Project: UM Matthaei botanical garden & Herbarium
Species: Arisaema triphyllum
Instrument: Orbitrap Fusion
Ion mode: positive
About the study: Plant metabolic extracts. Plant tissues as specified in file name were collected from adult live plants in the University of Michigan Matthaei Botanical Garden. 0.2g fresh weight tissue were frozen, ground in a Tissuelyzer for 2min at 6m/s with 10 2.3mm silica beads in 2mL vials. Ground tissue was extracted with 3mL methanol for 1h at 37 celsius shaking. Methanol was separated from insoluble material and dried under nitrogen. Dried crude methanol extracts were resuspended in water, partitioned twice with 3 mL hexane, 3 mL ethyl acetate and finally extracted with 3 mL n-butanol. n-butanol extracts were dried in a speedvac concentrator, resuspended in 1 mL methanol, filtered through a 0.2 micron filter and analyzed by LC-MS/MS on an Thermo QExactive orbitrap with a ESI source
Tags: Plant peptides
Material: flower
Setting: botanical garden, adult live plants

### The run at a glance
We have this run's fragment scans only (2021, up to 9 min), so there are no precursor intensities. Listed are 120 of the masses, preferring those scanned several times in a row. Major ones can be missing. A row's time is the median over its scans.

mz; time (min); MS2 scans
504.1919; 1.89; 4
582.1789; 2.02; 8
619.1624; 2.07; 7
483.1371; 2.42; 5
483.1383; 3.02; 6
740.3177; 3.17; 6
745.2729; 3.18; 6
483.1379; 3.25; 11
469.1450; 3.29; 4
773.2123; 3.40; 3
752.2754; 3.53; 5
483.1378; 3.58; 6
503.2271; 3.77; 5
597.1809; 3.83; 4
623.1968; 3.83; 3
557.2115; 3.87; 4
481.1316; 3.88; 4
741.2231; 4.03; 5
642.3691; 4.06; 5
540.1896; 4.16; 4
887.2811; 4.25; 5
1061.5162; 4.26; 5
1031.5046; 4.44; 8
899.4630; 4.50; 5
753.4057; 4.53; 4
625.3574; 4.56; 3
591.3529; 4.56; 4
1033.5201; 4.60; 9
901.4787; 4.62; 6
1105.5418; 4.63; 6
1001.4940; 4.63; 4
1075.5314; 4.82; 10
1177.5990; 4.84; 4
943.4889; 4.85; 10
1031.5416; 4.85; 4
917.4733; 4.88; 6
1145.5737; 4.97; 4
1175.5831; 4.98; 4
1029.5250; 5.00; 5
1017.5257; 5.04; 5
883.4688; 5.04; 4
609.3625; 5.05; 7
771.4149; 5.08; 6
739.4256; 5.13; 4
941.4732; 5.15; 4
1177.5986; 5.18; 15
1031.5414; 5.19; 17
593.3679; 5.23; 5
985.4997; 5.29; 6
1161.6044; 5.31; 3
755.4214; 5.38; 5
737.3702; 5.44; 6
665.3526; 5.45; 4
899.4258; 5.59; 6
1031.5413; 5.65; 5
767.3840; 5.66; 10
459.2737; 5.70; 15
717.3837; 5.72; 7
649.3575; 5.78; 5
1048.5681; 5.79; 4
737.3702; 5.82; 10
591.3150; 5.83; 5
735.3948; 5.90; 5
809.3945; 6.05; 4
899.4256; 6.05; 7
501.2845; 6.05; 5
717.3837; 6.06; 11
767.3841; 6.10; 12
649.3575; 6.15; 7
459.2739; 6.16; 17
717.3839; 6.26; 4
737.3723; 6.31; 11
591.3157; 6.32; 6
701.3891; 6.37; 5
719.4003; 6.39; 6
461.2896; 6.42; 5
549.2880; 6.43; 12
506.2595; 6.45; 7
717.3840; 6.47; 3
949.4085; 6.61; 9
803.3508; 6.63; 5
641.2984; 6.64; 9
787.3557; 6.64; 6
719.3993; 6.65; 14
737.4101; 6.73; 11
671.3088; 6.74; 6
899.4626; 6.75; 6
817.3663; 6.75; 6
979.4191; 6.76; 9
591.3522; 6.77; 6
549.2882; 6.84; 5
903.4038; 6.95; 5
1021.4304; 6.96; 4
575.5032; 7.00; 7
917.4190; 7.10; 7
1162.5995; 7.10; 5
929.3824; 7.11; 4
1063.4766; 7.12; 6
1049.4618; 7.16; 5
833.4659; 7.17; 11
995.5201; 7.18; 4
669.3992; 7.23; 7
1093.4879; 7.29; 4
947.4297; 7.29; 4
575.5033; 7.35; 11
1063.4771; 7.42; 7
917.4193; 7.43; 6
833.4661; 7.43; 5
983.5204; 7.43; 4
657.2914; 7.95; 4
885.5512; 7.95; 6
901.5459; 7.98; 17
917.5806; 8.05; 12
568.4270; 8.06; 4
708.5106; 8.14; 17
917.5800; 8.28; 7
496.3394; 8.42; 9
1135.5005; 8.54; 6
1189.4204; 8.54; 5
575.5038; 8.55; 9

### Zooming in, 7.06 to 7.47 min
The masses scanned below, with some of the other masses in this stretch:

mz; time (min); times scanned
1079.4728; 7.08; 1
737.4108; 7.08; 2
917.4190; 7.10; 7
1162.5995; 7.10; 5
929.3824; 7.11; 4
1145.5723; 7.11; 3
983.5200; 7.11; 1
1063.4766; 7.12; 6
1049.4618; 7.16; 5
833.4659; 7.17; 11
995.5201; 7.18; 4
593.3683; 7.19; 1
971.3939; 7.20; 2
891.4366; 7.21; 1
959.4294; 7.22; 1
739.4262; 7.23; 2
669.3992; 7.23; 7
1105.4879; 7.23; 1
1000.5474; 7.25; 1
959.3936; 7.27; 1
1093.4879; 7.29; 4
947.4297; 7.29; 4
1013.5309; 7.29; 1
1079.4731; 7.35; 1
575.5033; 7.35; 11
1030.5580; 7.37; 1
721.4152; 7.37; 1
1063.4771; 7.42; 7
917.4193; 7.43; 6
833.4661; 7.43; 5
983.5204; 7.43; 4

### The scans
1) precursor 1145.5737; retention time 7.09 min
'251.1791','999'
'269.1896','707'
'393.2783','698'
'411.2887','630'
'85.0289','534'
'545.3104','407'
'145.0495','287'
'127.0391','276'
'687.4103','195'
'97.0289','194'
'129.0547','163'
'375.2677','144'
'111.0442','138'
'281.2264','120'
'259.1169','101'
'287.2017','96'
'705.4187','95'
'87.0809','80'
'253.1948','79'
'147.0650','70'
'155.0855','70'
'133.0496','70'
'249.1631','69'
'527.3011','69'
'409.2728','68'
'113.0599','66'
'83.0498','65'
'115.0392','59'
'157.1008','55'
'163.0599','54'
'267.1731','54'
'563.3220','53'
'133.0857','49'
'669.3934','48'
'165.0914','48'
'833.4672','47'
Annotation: Composition C56H89O24+; not identified further.
Assigned peaks:
83.0498 = C5H7O+
85.0289 = C4H5O2+
87.0809 = C5H11O+
97.0289 = C5H5O2+
111.0442 = C6H7O2+
113.0599 = C6H9O2+
115.0392 = C5H7O3+
133.0496 = C5H9O4+
133.0857 = C6H13O3+
147.0650 = C6H11O4+
155.0855 = C12H11+
157.1008 = C12H13+
163.0599 = C6H11O5+
165.0914 = C10H13O2+
249.1631 = C19H21+
253.1948 = C19H25+
259.1169 = C12H19O6+
281.2264 = C21H29+
375.2677 = C27H35O+
393.2783 = C27H37O2+
409.2728 = C27H37O3+
411.2887 = C27H39O3+
687.4103 = C39H59O10+
705.4187 = C39H61O11+
833.4672 = C45H69O14+

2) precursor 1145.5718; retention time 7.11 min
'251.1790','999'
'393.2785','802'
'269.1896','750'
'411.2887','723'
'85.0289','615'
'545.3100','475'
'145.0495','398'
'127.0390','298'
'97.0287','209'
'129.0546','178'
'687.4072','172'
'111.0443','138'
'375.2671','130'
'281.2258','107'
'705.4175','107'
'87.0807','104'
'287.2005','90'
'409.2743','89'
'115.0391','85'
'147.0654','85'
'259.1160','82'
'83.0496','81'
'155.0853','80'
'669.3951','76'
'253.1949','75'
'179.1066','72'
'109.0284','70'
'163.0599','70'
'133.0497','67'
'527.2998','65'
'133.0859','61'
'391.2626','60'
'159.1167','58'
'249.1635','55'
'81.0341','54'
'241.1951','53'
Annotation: Composition C56H89O24+; not identified further.
Assigned peaks:
81.0341 = C5H5O+
83.0496 = C5H7O+
85.0289 = C4H5O2+
87.0807 = C5H11O+
97.0287 = C5H5O2+
109.0284 = C6H5O2+
111.0443 = C6H7O2+
115.0391 = C5H7O3+
133.0497 = C5H9O4+
133.0859 = C6H13O3+
147.0654 = C6H11O4+
155.0853 = C12H11+
159.1167 = C12H15+
163.0599 = C6H11O5+
179.1066 = C11H15O2+
241.1951 = C18H25+
249.1635 = C19H21+
253.1949 = C19H25+
281.2258 = C21H29+
391.2626 = C27H35O2+
393.2785 = C27H37O2+
409.2743 = C27H37O3+
411.2887 = C27H39O3+

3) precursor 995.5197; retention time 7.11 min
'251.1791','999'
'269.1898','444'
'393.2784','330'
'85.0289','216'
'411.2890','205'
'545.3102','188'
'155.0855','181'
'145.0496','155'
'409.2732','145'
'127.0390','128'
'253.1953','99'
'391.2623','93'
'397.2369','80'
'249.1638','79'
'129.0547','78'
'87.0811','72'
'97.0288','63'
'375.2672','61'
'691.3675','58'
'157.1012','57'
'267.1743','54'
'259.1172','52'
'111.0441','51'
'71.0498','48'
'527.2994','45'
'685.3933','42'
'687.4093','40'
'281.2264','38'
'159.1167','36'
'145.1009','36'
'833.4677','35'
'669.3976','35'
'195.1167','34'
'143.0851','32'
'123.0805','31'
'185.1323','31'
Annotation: Ion formula probably C51H79O19+. Likely class: Steroids and steroid derivatives.
Assigned peaks:
71.0498 = C4H7O+
85.0289 = C4H5O2+
87.0811 = C5H11O+
97.0288 = C5H5O2+
111.0441 = C6H7O2+
155.0855 = C12H11+
157.1012 = C12H13+
249.1638 = C19H21+
253.1953 = C19H25+
259.1172 = C12H19O6+
267.1743 = C19H23O+
375.2672 = C27H35O+
391.2623 = C27H35O2+
393.2784 = C27H37O2+
397.2369 = C25H33O4+
409.2732 = C27H37O3+
411.2890 = C27H39O3+
685.3933 = C39H57O10+
687.4093 = C39H59O10+
691.3675 = C37H55O12+

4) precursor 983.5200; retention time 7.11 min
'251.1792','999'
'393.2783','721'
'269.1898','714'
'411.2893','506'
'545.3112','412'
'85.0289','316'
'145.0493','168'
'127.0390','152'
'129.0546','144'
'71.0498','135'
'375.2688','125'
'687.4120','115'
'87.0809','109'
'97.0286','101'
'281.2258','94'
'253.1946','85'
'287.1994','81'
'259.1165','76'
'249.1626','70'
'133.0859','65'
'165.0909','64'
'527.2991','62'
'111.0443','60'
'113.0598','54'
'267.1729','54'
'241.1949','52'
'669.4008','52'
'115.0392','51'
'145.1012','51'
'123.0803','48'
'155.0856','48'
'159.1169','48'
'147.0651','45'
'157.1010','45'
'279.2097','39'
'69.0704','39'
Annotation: Composition C50H79O19+; not identified further.
Assigned peaks:
71.0498 = C4H7O+
85.0289 = C4H5O2+
87.0809 = C5H11O+
97.0286 = C5H5O2+
111.0443 = C6H7O2+
113.0598 = C6H9O2+
115.0392 = C5H7O3+
123.0803 = C8H11O+
133.0859 = C6H13O3+
145.1012 = C11H13+
147.0651 = C6H11O4+
155.0856 = C12H11+
157.1010 = C12H13+
159.1169 = C12H15+
165.0909 = C10H13O2+
241.1949 = C18H25+
253.1946 = C19H25+
281.2258 = C21H29+
375.2688 = C27H35O+
393.2783 = C27H37O2+
411.2893 = C27H39O3+
545.3112 = C31H45O8+
669.4008 = C39H57O9+
687.4120 = C39H59O10+

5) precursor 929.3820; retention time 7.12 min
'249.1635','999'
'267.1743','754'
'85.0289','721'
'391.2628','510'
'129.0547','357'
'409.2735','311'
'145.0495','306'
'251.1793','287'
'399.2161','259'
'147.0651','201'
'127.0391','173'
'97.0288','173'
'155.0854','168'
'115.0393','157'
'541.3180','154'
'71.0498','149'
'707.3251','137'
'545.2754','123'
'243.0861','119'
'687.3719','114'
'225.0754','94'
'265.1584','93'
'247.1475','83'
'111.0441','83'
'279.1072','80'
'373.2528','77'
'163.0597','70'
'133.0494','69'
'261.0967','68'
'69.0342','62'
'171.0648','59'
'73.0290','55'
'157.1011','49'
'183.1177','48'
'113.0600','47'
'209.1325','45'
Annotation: Low-mass fragments fit 155.0854 C12H11+, 147.0651 C6H11O4+, 133.0494 C5H9O4+, 115.0393 C5H7O3+, 111.0441 C6H7O2+, 97.0288 C5H5O2+, 85.0289 C4H5O2+.

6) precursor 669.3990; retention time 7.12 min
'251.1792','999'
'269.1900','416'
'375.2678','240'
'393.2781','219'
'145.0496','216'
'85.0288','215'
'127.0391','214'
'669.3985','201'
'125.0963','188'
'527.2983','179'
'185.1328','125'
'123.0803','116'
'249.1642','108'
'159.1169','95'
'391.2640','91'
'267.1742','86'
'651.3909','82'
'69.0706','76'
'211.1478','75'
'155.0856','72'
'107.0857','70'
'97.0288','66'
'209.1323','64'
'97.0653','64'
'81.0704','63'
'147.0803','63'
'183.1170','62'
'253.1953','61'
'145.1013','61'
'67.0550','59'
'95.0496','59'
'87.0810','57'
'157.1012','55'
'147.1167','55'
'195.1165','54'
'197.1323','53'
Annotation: Ion formula probably C39H57O9+. This scan alone may not settle the call.
Assigned peaks:
67.0550 = C5H7+
69.0706 = C5H9+
81.0704 = C6H9+
85.0288 = C4H5O2+
87.0810 = C5H11O+
95.0496 = C6H7O+
97.0288 = C5H5O2+
97.0653 = C6H9O+
107.0857 = C8H11+
123.0803 = C8H11O+
125.0963 = C8H13O+
145.1013 = C11H13+
147.0803 = C10H11O+
147.1167 = C11H15+
155.0856 = C12H11+
157.1012 = C12H13+
159.1169 = C12H15+
183.1170 = C14H15+
185.1328 = C14H17+
195.1165 = C15H15+
197.1323 = C15H17+
209.1323 = C16H17+
211.1478 = C16H19+
249.1642 = C19H21+
253.1953 = C19H25+
267.1742 = C19H23O+
375.2678 = C27H35O+
391.2640 = C27H35O2+
393.2781 = C27H37O2+
651.3909 = C39H55O8+ loss of H2O
669.3985 = C39H57O9+ precursor

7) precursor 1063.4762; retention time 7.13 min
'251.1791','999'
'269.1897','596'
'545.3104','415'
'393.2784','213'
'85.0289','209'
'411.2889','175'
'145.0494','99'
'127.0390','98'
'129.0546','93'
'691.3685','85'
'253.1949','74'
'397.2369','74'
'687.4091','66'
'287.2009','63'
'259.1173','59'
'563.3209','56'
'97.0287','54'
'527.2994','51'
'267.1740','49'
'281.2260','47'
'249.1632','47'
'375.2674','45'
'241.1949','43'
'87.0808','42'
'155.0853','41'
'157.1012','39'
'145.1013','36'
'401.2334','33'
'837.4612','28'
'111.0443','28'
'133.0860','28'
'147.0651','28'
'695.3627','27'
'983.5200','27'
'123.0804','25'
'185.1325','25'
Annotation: Low-mass fragments fit 97.0287 C5H5O2+, 85.0289 C4H5O2+.

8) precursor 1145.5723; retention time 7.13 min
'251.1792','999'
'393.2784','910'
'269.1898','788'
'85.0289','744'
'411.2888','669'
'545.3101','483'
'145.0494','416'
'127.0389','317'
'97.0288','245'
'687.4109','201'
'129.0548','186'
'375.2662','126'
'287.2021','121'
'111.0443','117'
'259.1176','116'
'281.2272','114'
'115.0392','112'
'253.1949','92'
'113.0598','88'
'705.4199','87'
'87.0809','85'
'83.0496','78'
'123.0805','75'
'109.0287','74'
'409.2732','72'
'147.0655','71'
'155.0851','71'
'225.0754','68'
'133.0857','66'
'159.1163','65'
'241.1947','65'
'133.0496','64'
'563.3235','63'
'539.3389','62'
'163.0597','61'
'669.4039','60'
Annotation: Composition C56H89O24+; not identified further.
Assigned peaks:
83.0496 = C5H7O+
85.0289 = C4H5O2+
87.0809 = C5H11O+
97.0288 = C5H5O2+
109.0287 = C6H5O2+
111.0443 = C6H7O2+
113.0598 = C6H9O2+
115.0392 = C5H7O3+
123.0805 = C8H11O+
133.0496 = C5H9O4+
133.0857 = C6H13O3+
147.0655 = C6H11O4+
155.0851 = C12H11+
159.1163 = C12H15+
163.0597 = C6H11O5+
225.0754 = C11H13O5+
241.1947 = C18H25+
253.1949 = C19H25+
259.1176 = C12H19O6+
281.2272 = C21H29+
393.2784 = C27H37O2+
409.2732 = C27H37O3+
411.2888 = C27H39O3+
669.4039 = C32H61O14+
687.4109 = C39H59O10+
705.4199 = C39H61O11+

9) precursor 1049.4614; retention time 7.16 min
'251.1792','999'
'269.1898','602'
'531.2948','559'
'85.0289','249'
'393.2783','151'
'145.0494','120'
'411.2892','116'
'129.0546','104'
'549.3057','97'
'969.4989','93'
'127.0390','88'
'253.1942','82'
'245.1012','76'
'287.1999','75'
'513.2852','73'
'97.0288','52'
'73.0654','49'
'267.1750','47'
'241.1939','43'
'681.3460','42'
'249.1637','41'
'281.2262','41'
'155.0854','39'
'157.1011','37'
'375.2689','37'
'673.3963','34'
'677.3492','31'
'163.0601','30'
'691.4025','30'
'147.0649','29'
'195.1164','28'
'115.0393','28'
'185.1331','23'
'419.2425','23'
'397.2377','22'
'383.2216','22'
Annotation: Low-mass fragments fit 97.0288 C5H5O2+, 85.0289 C4H5O2+.

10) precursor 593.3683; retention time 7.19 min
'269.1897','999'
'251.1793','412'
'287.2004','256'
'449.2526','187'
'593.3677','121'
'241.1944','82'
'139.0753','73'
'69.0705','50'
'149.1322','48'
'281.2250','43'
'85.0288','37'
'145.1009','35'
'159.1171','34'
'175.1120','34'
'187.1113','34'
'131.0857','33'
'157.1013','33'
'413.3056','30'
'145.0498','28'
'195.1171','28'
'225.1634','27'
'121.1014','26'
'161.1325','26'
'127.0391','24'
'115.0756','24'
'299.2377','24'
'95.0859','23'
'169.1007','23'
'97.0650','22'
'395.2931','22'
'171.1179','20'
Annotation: Tentatively CC1CCC2(OC1)OC1CC3C4CC=C5CC(OC6OC(CO)C(O)C(O)C6O)CC(O)C5(C)C4CCC3(C)C1C2C or a related isomer (C33H52O9, [M+H]+). Likely class: Steroids and steroid derivatives.
Assigned peaks:
69.0705 = C5H9+
139.0753 = C8H11O2+
149.1322 = C11H17+
241.1944 = C18H25+
449.2526 = C25H37O7+
593.3677 = C33H53O9+ precursor

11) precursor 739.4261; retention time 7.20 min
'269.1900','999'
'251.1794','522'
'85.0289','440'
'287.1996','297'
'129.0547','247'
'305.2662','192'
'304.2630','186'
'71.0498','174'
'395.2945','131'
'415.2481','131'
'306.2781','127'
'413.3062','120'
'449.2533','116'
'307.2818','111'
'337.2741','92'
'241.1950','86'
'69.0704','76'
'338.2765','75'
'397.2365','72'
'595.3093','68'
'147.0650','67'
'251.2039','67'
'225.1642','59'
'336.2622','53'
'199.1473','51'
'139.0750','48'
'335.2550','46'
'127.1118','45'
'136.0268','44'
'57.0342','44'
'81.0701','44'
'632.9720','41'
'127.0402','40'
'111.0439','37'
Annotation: C39H63O13+; most likely C39H62O13 as [M+H]+. No structure assigned. Likely class: Steroids and steroid derivatives.
Assigned peaks:
57.0342 = C3H5O+
69.0704 = C5H9+
71.0498 = C4H7O+
81.0701 = C6H9+
85.0289 = C4H5O2+
127.1118 = C8H15O+
139.0750 = C8H11O2+
147.0650 = C6H11O4+
199.1473 = C15H19+
225.1642 = C17H21+
241.1950 = C18H25+
337.2741 = C21H37O3+
395.2945 = C27H39O2+
397.2365 = C25H33O4+
413.3062 = C27H41O3+
415.2481 = C25H35O5+
449.2533 = C25H37O7+

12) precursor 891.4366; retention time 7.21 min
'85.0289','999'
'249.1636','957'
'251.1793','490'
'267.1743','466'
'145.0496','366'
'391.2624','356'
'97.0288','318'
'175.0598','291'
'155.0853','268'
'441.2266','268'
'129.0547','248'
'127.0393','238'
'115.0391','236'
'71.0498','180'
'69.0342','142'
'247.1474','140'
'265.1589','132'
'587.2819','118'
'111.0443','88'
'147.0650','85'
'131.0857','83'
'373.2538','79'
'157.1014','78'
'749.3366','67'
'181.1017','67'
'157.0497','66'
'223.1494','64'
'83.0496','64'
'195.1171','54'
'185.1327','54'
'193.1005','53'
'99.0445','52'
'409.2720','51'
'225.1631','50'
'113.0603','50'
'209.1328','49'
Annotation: Ion formula probably C46H67O17+.
Assigned peaks:
69.0342 = C4H5O+
71.0498 = C4H7O+
83.0496 = C5H7O+
85.0289 = C4H5O2+
97.0288 = C5H5O2+
99.0445 = C5H7O2+
111.0443 = C6H7O2+
113.0603 = C6H9O2+
115.0391 = C5H7O3+
131.0857 = C10H11+
147.0650 = C6H11O4+
155.0853 = C12H11+
157.0497 = C7H9O4+
157.1014 = C12H13+
175.0598 = C7H11O5+
181.1017 = C14H13+
185.1327 = C14H17+
193.1005 = C15H13+
195.1171 = C15H15+
209.1328 = C16H17+
225.1631 = C17H21+
247.1474 = C19H19+
249.1636 = C19H21+
265.1589 = C19H21O+
267.1743 = C19H23O+
373.2538 = C27H33O+
391.2624 = C27H35O2+
441.2266 = C26H33O6+
749.3366 = C38H53O15+

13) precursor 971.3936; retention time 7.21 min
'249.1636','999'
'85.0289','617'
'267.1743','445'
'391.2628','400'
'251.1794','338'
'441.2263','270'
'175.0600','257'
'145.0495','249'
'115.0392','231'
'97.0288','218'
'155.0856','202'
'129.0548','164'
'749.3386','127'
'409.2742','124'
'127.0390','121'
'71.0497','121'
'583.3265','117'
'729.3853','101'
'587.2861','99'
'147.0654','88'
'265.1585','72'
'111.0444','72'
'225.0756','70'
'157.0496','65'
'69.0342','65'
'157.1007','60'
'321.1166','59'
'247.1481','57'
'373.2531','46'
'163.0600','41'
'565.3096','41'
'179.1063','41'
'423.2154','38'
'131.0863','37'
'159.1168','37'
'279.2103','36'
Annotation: Low-mass fragments fit 157.1007 C12H13+, 157.0496 C7H9O4+, 155.0856 C12H11+, 147.0654 C6H11O4+, 115.0392 C5H7O3+, 111.0444 C6H7O2+, 97.0288 C5H5O2+, 85.0289 C4H5O2+.

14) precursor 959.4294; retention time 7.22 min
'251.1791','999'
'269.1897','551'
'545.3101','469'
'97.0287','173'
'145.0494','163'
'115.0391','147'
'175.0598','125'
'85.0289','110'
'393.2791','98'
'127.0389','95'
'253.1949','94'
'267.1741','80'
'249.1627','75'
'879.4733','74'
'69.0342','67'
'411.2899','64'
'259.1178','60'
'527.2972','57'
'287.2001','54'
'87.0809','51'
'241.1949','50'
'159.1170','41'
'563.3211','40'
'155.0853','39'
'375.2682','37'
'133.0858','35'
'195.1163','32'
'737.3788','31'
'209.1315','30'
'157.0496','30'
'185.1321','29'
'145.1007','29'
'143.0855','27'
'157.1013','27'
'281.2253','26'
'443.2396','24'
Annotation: Low-mass fragments fit 115.0391 C5H7O3+, 97.0287 C5H5O2+, 87.0809 C5H11O+, 85.0289 C4H5O2+.

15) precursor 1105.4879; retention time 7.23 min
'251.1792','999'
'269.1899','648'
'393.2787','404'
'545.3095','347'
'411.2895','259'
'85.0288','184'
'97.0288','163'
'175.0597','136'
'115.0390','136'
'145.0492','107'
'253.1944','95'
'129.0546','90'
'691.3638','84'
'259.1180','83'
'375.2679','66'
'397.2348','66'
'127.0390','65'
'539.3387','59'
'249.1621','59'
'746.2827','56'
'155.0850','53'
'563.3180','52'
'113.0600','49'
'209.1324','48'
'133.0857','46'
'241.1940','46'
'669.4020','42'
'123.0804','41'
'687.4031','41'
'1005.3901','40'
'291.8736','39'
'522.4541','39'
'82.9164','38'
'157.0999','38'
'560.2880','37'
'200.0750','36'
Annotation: Low-mass fragments fit 115.0390 C5H7O3+, 97.0288 C5H5O2+, 85.0288 C4H5O2+.

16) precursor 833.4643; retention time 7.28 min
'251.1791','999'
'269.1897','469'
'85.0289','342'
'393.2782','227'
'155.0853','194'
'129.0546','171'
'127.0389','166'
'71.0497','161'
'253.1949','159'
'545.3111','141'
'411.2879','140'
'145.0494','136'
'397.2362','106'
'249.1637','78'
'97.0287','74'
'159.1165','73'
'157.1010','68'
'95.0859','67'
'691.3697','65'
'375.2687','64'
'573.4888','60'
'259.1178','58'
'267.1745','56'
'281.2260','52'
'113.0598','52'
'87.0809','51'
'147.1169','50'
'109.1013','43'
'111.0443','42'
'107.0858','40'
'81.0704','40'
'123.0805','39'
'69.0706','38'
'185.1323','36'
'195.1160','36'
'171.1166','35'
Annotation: Low-mass fragments fit 159.1165 C12H15+, 157.1010 C12H13+, 155.0853 C12H11+, 113.0598 C6H9O2+, 97.0287 C5H5O2+, 95.0859 C7H11+, 87.0809 C5H11O+, 85.0289 C4H5O2+.

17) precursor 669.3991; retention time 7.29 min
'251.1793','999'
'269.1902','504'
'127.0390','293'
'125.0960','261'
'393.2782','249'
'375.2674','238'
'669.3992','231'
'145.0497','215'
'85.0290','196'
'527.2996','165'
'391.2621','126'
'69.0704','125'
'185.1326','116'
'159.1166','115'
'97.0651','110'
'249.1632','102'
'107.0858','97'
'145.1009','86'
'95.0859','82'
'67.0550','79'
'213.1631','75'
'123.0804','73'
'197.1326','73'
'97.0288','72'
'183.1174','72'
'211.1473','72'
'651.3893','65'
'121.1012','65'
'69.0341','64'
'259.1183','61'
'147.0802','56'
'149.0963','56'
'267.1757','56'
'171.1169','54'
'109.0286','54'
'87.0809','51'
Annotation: Formula only (level 4): C39H56O9, [M+H]+.
Assigned peaks:
67.0550 = C5H7+
69.0341 = C4H5O+
69.0704 = C5H9+
85.0290 = C4H5O2+
87.0809 = C5H11O+
95.0859 = C7H11+
97.0288 = C5H5O2+
97.0651 = C6H9O+
107.0858 = C8H11+
109.0286 = C6H5O2+
121.1012 = C9H13+
123.0804 = C8H11O+
125.0960 = C8H13O+
145.1009 = C11H13+
147.0802 = C10H11O+
149.0963 = C10H13O+
159.1166 = C12H15+
171.1169 = C13H15+
183.1174 = C14H15+
185.1326 = C14H17+
197.1326 = C15H17+
211.1473 = C16H19+
213.1631 = C16H21+
249.1632 = C19H21+
259.1183 = C12H19O6+
375.2674 = C27H35O+
391.2621 = C27H35O2+
393.2782 = C27H37O2+
527.2996 = C31H43O7+
651.3893 = C39H55O8+ loss of H2O
669.3992 = C39H57O9+ precursor

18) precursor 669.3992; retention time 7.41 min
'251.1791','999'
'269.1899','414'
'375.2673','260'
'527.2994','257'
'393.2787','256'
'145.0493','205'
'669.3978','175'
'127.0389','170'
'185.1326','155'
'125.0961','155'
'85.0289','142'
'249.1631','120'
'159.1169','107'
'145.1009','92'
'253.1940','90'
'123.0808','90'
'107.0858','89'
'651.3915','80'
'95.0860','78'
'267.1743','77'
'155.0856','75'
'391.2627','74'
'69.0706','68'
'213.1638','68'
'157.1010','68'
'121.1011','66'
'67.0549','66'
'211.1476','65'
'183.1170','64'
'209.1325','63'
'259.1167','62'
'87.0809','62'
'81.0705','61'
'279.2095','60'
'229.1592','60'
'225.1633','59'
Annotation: Ion formula probably C39H57O9+. This scan alone may not settle the call.
Assigned peaks:
67.0549 = C5H7+
69.0706 = C5H9+
81.0705 = C6H9+
85.0289 = C4H5O2+
87.0809 = C5H11O+
95.0860 = C7H11+
107.0858 = C8H11+
121.1011 = C9H13+
123.0808 = C8H11O+
125.0961 = C8H13O+
145.1009 = C11H13+
155.0856 = C12H11+
157.1010 = C12H13+
159.1169 = C12H15+
183.1170 = C14H15+
185.1326 = C14H17+
209.1325 = C16H17+
211.1476 = C16H19+
213.1638 = C16H21+
225.1633 = C17H21+
229.1592 = C16H21O+
249.1631 = C19H21+
259.1167 = C12H19O6+
267.1743 = C19H23O+
375.2673 = C27H35O+
391.2627 = C27H35O2+
393.2787 = C27H37O2+
527.2994 = C31H43O7+
669.3978 = C39H57O9+ precursor

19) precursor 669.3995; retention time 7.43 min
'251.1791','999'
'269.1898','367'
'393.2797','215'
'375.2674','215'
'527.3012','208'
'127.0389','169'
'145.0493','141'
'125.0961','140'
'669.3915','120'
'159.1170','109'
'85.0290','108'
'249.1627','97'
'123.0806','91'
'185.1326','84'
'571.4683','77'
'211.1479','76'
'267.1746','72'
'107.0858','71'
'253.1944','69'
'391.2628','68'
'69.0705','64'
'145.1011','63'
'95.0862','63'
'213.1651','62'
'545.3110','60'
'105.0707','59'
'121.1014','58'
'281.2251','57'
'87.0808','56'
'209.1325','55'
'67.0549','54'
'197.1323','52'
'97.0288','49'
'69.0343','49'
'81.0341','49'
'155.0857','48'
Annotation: Ion formula probably C39H57O9+. This scan alone may not settle the call.
Assigned peaks:
67.0549 = C5H7+
69.0343 = C4H5O+
69.0705 = C5H9+
81.0341 = C5H5O+
85.0290 = C4H5O2+
87.0808 = C5H11O+
95.0862 = C7H11+
97.0288 = C5H5O2+
105.0707 = C8H9+
107.0858 = C8H11+
121.1014 = C9H13+
123.0806 = C8H11O+
125.0961 = C8H13O+
145.1011 = C11H13+
155.0857 = C12H11+
159.1170 = C12H15+
185.1326 = C14H17+
197.1323 = C15H17+
209.1325 = C16H17+
211.1479 = C16H19+
253.1944 = C19H25+
267.1746 = C19H23O+
375.2674 = C27H35O+
391.2628 = C27H35O2+
393.2797 = C27H37O2+
527.3012 = C31H43O7+
545.3110 = C31H45O8+

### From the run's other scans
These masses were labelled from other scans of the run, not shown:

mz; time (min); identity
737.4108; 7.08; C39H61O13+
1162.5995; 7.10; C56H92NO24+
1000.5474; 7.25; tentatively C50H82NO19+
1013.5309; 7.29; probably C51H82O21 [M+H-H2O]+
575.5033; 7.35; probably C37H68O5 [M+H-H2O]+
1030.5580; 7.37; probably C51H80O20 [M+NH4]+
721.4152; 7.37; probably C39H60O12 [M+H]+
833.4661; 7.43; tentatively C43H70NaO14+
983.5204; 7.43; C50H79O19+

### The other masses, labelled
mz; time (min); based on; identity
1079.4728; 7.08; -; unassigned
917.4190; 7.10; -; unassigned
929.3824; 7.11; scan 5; unassigned
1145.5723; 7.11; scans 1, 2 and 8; C56H89O24+
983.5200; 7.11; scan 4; C50H79O19+
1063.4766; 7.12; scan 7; unassigned
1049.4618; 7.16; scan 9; unassigned
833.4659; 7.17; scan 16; unassigned
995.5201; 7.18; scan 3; tentatively C51H79O19+
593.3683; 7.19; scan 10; tentatively CC1CCC2(OC1)OC1CC3C4CC=C5CC(OC6OC(CO)C(O)C(O)C6O)CC(O)C5(C)C4CCC3(C)C1C2C or an isomer, C33H52O9 [M+H]+
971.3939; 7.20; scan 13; unassigned
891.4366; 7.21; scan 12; tentatively C46H67O17+
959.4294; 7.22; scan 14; unassigned
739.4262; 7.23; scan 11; probably C39H62O13 [M+H]+
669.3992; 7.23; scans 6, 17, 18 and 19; probably C39H56O9 [M+H]+
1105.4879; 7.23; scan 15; unassigned
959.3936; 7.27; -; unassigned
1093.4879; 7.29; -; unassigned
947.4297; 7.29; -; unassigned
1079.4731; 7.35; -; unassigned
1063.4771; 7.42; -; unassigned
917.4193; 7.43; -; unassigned